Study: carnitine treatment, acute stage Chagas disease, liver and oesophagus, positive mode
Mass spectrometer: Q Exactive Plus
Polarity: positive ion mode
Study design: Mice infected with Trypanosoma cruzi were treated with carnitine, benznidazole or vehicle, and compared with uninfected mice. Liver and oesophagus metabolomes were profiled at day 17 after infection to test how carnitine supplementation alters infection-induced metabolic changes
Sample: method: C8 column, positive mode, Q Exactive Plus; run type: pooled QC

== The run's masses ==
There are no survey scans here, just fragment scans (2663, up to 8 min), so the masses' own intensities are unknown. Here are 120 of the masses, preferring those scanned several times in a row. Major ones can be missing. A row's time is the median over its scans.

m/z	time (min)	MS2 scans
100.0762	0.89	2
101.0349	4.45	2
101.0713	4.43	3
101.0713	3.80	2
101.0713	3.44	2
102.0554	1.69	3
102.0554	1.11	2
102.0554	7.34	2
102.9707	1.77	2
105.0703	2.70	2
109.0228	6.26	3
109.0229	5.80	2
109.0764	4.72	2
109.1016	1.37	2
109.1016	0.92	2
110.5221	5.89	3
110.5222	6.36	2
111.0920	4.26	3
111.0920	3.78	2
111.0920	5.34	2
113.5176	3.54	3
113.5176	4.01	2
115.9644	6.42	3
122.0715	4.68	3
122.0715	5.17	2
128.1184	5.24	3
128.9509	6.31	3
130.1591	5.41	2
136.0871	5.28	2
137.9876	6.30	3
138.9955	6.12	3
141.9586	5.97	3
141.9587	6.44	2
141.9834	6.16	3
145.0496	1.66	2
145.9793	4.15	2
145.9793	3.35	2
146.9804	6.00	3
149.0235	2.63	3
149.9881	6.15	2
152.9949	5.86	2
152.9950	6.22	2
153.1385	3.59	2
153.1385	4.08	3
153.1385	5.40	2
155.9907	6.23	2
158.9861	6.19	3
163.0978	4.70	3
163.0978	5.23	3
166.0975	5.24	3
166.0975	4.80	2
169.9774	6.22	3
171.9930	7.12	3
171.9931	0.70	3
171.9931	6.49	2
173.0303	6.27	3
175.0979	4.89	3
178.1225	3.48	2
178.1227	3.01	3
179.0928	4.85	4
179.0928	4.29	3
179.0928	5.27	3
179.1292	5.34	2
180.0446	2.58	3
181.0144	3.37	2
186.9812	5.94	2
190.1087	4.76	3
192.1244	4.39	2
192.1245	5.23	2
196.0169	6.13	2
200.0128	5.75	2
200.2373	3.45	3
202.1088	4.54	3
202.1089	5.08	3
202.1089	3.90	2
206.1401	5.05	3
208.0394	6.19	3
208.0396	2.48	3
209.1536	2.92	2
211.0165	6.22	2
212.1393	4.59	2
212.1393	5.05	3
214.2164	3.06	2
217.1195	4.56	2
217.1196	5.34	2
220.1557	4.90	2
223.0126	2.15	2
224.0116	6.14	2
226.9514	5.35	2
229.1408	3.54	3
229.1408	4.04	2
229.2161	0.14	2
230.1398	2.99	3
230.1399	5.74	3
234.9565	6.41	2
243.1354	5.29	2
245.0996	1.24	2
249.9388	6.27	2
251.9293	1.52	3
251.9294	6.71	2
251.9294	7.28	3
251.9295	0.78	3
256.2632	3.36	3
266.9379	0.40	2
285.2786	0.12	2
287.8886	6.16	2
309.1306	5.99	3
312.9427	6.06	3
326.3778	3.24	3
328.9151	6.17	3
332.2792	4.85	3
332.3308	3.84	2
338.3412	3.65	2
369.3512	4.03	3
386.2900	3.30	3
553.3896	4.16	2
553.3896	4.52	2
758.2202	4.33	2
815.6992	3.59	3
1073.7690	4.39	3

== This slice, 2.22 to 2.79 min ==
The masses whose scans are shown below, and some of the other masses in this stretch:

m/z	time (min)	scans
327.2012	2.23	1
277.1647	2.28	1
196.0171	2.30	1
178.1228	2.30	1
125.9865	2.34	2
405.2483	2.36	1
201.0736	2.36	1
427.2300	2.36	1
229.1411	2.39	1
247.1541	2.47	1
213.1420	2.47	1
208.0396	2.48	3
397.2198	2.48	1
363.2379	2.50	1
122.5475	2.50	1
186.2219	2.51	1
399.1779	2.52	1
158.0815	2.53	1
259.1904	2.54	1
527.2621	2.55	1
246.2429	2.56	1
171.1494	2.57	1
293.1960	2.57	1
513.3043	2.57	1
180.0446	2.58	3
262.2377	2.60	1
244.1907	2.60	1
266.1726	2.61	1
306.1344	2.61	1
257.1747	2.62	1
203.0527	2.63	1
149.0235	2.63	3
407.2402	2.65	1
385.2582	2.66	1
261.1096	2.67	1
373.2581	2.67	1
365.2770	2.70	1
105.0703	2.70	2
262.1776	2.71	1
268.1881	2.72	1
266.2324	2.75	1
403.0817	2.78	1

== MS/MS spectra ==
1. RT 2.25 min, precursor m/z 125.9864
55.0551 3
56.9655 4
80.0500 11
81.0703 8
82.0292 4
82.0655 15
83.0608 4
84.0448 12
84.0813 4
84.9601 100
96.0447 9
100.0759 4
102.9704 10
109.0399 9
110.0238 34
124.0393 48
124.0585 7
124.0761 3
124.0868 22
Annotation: No confident match or formula.

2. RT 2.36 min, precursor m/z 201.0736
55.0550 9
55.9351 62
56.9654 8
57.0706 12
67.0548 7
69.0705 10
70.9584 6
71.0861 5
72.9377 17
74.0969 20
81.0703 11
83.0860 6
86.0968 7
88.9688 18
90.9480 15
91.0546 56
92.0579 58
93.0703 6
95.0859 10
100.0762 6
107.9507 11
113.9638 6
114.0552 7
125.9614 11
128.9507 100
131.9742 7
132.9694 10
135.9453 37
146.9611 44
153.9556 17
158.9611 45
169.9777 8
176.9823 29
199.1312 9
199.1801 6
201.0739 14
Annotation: Small ions: 91.0546 C7H7+, 71.0861 C5H11+, 69.0705 C5H9+, 57.0706 C4H9+, 55.0550 C4H7+.

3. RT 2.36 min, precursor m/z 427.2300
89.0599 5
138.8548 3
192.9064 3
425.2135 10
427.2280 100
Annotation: Ion formula probably C20H36NaO8+.

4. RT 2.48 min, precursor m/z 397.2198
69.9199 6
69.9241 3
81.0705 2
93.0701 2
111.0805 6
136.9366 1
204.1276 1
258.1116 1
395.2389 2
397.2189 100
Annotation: Small ions: 111.0805 C7H11O+, 93.0701 C7H9+, 81.0705 C6H9+.

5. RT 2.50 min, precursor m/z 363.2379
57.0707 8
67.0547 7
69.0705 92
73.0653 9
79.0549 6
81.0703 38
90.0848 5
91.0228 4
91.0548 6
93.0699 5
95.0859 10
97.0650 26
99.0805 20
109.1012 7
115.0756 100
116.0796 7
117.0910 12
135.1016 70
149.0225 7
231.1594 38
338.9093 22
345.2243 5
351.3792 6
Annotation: C18H35O7+; most likely C18H34O7 as [M+H]+. No structure assigned.
Assigned peaks:
- m/z 231.1594 C12H23O4+
- m/z 149.0225 C8H5O3+
- m/z 135.1016 C6H15O3+
- m/z 117.0910 C6H13O2+
- m/z 115.0756 C6H11O2+
- m/z 109.1012 C8H13+
- m/z 99.0805 C6H11O+
- m/z 97.0650 C6H9O+
- m/z 95.0859 C7H11+
- m/z 93.0699 C7H9+
- m/z 91.0548 C7H7+
- m/z 81.0703 C6H9+
- m/z 79.0549 C6H7+
- m/z 73.0653 C4H9O+
- m/z 69.0705 C5H9+
- m/z 67.0547 C5H7+
- m/z 57.0707 C4H9+
Possible structures for C18H34O7 [M+H]+ (probability):
- CCC(CO)(COC(=O)CCCCCO)COC(=O)CCCCCO 0.39
- CCCC(O)CC(=O)OCC(CC)(CO)COC(=O)CC(O)CCC 0.04
- CCC(O)CCC(=O)OCC(CC)(CO)COC(=O)CCC(O)CC 0.03
- something else 0.54

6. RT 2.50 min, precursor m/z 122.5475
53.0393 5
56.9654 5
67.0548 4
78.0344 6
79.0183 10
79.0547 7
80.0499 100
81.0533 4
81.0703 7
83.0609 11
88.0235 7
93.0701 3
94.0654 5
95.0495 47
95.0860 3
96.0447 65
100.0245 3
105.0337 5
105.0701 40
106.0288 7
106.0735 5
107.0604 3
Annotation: No confident match or formula.

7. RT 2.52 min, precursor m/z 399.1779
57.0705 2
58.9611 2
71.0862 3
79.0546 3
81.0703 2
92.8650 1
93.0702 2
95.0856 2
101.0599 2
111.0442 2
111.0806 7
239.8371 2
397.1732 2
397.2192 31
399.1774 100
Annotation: Ion formula probably C21H28NaO6+. Another ion of the same compound would help confirm this.

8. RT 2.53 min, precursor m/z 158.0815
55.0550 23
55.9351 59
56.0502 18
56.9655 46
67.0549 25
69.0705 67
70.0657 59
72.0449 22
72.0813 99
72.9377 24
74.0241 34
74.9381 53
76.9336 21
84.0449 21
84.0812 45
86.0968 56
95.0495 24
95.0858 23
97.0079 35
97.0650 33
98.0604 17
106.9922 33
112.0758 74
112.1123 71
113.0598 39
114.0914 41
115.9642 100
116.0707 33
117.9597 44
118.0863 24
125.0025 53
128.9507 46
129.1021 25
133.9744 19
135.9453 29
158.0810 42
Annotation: C7H12NO3+; most likely C7H11NO3 as [M+H]+. No structure assigned.
Assigned peaks:
- m/z 158.0810 precursor
- m/z 116.0707 C5H10NO2+ (C2H2O lost)
- m/z 114.0914 C6H12NO+ (CO2 lost)
- m/z 113.0598 C6H9O2+ (CH3NO lost)
- m/z 112.0758 C6H10NO+ (CH2O2 lost)
- m/z 98.0604 C5H8NO+ (C2H4O2 lost)
- m/z 97.0650 C6H9O+ (CH3NO2 lost)
- m/z 95.0495 C6H7O+ (CH5NO2 lost)
- m/z 86.0968 C5H12N+ (C2O3 lost)
- m/z 84.0812 C5H10N+ (C2H2O3 lost)
- m/z 84.0449 C4H6NO+ (C3H6O2 lost)
- m/z 74.0241 C2H4NO2+ (C5H8O lost)
- m/z 72.0813 C4H10N+ (C3H2O3 lost)
- m/z 72.0449 C3H6NO+ (C4H6O2 lost)
- m/z 70.0657 C4H8N+ (C3H4O3 lost)
- m/z 69.0705 C5H9+ (C2H3NO3 lost)
- m/z 67.0549 C5H7+ (C2H5NO3 lost)
- m/z 56.0502 C3H6N+
- m/z 55.0550 C4H7+

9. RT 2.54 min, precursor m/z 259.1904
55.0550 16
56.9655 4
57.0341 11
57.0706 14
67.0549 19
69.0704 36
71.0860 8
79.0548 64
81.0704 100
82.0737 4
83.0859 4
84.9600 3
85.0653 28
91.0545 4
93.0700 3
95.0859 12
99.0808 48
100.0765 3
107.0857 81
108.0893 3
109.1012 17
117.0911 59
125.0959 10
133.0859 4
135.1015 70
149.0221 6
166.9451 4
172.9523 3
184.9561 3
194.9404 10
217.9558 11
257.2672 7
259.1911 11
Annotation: C14H27O4+; most likely C14H26O4 as [M+H]+. No structure assigned.
Assigned peaks:
- m/z 259.1911 precursor
- m/z 135.1015 C6H15O3+
- m/z 125.0959 C8H13O+
- m/z 117.0911 C6H13O2+
- m/z 109.1012 C8H13+
- m/z 107.0857 C8H11+
- m/z 99.0808 C6H11O+
- m/z 95.0859 C7H11+
- m/z 85.0653 C5H9O+
- m/z 83.0859 C6H11+
- m/z 81.0704 C6H9+
- m/z 79.0548 C6H7+
- m/z 71.0860 C5H11+
- m/z 69.0704 C5H9+
- m/z 67.0549 C5H7+
- m/z 57.0706 C4H9+
- m/z 57.0341 C3H5O+
- m/z 55.0550 C4H7+

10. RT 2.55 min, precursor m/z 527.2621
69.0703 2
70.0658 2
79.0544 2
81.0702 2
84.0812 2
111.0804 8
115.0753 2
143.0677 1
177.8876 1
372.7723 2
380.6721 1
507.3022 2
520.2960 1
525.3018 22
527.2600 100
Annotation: Small ions: 115.0753 C6H11O2+, 111.0804 C7H11O+, 84.0812 C5H10N+, 81.0702 C6H9+, 79.0544 C6H7+, 70.0658 C4H8N+, 69.0703 C5H9+.

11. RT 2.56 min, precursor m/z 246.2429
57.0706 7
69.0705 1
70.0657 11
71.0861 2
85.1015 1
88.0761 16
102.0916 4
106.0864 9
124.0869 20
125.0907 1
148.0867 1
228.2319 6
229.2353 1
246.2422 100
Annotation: The ion is C14H32NO2+.
Assigned peaks:
- m/z 246.2422 precursor
- m/z 228.2319 C14H30NO+ (H2O lost)
- m/z 85.1015 C6H13+
- m/z 71.0861 C5H11+
- m/z 69.0705 C5H9+
- m/z 57.0706 C4H9+

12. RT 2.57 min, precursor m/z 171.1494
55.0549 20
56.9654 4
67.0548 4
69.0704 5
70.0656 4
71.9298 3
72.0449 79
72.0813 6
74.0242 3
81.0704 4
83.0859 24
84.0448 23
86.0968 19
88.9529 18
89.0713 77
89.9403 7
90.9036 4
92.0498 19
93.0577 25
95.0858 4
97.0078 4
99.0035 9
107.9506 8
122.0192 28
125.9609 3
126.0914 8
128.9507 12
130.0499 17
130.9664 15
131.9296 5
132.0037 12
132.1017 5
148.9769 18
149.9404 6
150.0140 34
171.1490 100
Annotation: Tentatively 3-Cyclohexyl-1,1-dimethylurea, CN(C)C(=O)NC1CCCCC1 (C9H18N2O, [M+H]+).
Assigned peaks:
- m/z 171.1490 precursor
- m/z 126.0914 C7H12NO+ (C2H7N lost)
- m/z 95.0858 C7H11+ (C2H8N2O lost)
- m/z 93.0577 C6H7N+•
- m/z 92.0498 C6H6N+
- m/z 89.0713 C3H9N2O+ (C6H10 lost)
- m/z 86.0968 C5H12N+ (C4H7NO lost)
- m/z 84.0448 C4H6NO+ (C5H13N lost)
- m/z 83.0859 C6H11+ (C3H8N2O lost)
- m/z 81.0704 C6H9+ (C3H10N2O lost)
- m/z 72.0813 C4H10N+ (C5H9NO lost)
- m/z 72.0449 C3H6NO+ (C6H13N lost)
- m/z 70.0656 C4H8N+
- m/z 69.0704 C5H9+
- m/z 67.0548 C5H7+
- m/z 55.0549 C4H7+
Possible structures for C9H18N2O [M+H]+ (probability):
- 3-Cyclohexyl-1,1-dimethylurea, CN(C)C(=O)NC1CCCCC1 0.60
- something else 0.40

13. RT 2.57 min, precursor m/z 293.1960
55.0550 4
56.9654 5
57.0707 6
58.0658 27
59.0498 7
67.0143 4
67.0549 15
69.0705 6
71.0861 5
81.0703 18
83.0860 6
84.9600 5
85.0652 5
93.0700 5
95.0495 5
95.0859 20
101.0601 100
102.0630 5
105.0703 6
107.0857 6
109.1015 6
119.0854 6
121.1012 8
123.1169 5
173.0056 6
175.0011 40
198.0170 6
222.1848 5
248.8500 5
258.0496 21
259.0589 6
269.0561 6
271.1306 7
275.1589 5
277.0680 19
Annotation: C14H29O6+; most likely C14H28O6 as [M+H]+. No structure assigned.
Assigned peaks:
- m/z 123.1169 C9H15+
- m/z 121.1012 C9H13+
- m/z 119.0854 C9H11+
- m/z 109.1015 C8H13+
- m/z 107.0857 C8H11+
- m/z 105.0703 C8H9+
- m/z 101.0601 C5H9O2+
- m/z 95.0859 C7H11+
- m/z 95.0495 C6H7O+
- m/z 93.0700 C7H9+
- m/z 85.0652 C5H9O+
- m/z 83.0860 C6H11+
- m/z 81.0703 C6H9+
- m/z 71.0861 C5H11+
- m/z 69.0705 C5H9+
- m/z 67.0549 C5H7+
- m/z 59.0498 C3H7O+
- m/z 57.0707 C4H9+
- m/z 55.0550 C4H7+

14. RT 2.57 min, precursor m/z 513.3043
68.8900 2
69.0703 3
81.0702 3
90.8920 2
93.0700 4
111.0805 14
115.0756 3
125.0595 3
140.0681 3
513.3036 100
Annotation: Small ions: 115.0756 C6H11O2+, 111.0805 C7H11O+, 93.0700 C7H9+, 81.0702 C6H9+, 69.0703 C5H9+. Candidate ion formulas, none certain: C27H45O9+ 0.21.

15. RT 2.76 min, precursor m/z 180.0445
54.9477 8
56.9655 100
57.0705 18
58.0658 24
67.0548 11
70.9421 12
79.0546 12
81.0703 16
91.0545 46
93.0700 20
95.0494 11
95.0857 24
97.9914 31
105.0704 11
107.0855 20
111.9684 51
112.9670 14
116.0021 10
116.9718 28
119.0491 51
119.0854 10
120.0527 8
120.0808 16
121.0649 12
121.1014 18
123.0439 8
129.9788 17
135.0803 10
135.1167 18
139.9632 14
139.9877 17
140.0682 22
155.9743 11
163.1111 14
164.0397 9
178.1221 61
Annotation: Small ions: 105.0704 C8H9+, 67.0548 C5H7+, 58.0658 C3H8N+, 57.0705 C4H9+.

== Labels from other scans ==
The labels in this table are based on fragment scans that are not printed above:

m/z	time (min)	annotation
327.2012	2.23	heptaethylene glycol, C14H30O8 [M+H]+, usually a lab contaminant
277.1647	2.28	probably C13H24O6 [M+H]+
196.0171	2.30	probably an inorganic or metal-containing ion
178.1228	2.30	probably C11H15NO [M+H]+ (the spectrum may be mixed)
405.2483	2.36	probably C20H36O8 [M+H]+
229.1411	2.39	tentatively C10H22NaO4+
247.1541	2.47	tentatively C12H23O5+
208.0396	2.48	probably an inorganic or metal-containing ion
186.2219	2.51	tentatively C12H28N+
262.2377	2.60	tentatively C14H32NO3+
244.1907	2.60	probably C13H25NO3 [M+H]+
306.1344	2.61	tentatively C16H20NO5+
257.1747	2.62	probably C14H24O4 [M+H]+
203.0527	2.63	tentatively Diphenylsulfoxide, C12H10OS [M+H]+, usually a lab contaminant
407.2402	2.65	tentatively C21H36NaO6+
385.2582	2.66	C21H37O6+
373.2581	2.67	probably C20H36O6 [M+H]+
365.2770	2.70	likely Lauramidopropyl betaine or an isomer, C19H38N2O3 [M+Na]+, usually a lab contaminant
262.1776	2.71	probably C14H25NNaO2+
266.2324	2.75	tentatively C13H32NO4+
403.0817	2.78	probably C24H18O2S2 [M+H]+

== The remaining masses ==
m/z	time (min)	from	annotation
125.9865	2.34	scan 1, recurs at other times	no label (perhaps background, or a peak's tail)
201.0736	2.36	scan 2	no label
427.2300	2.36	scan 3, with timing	probably [M+Na]+ of the molecule that gives 405.2483 (C20H36O8)
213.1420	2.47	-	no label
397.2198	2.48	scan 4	no label
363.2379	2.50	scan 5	probably C18H34O7 [M+H]+
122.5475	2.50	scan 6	no label
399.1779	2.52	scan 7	tentatively C21H28NaO6+
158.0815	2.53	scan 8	probably C7H11NO3 [M+H]+
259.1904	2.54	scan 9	probably C14H26O4 [M+H]+
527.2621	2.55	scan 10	no label
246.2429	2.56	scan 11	C14H32NO2+
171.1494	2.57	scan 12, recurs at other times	tentatively 3-Cyclohexyl-1,1-dimethylurea, C9H18N2O [M+H]+ (perhaps background, or a peak's tail)
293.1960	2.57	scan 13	probably C14H28O6 [M+H]+
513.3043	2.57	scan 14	no label
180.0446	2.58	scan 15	no label
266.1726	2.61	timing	probably [M+Na]+ of the molecule that gives 244.1907 (C13H25NO3)
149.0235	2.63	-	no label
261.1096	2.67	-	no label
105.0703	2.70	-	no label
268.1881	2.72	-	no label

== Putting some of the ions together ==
- At 2.36 min, 2 masses probably come from one molecule, C20H36O8: 405.2483 [M+H]+ and 427.2300 [M+Na]+.
- At 2.60 min, 2 masses probably come from one molecule, C13H25NO3: 244.1907 [M+H]+ and 266.1726 [M+Na]+.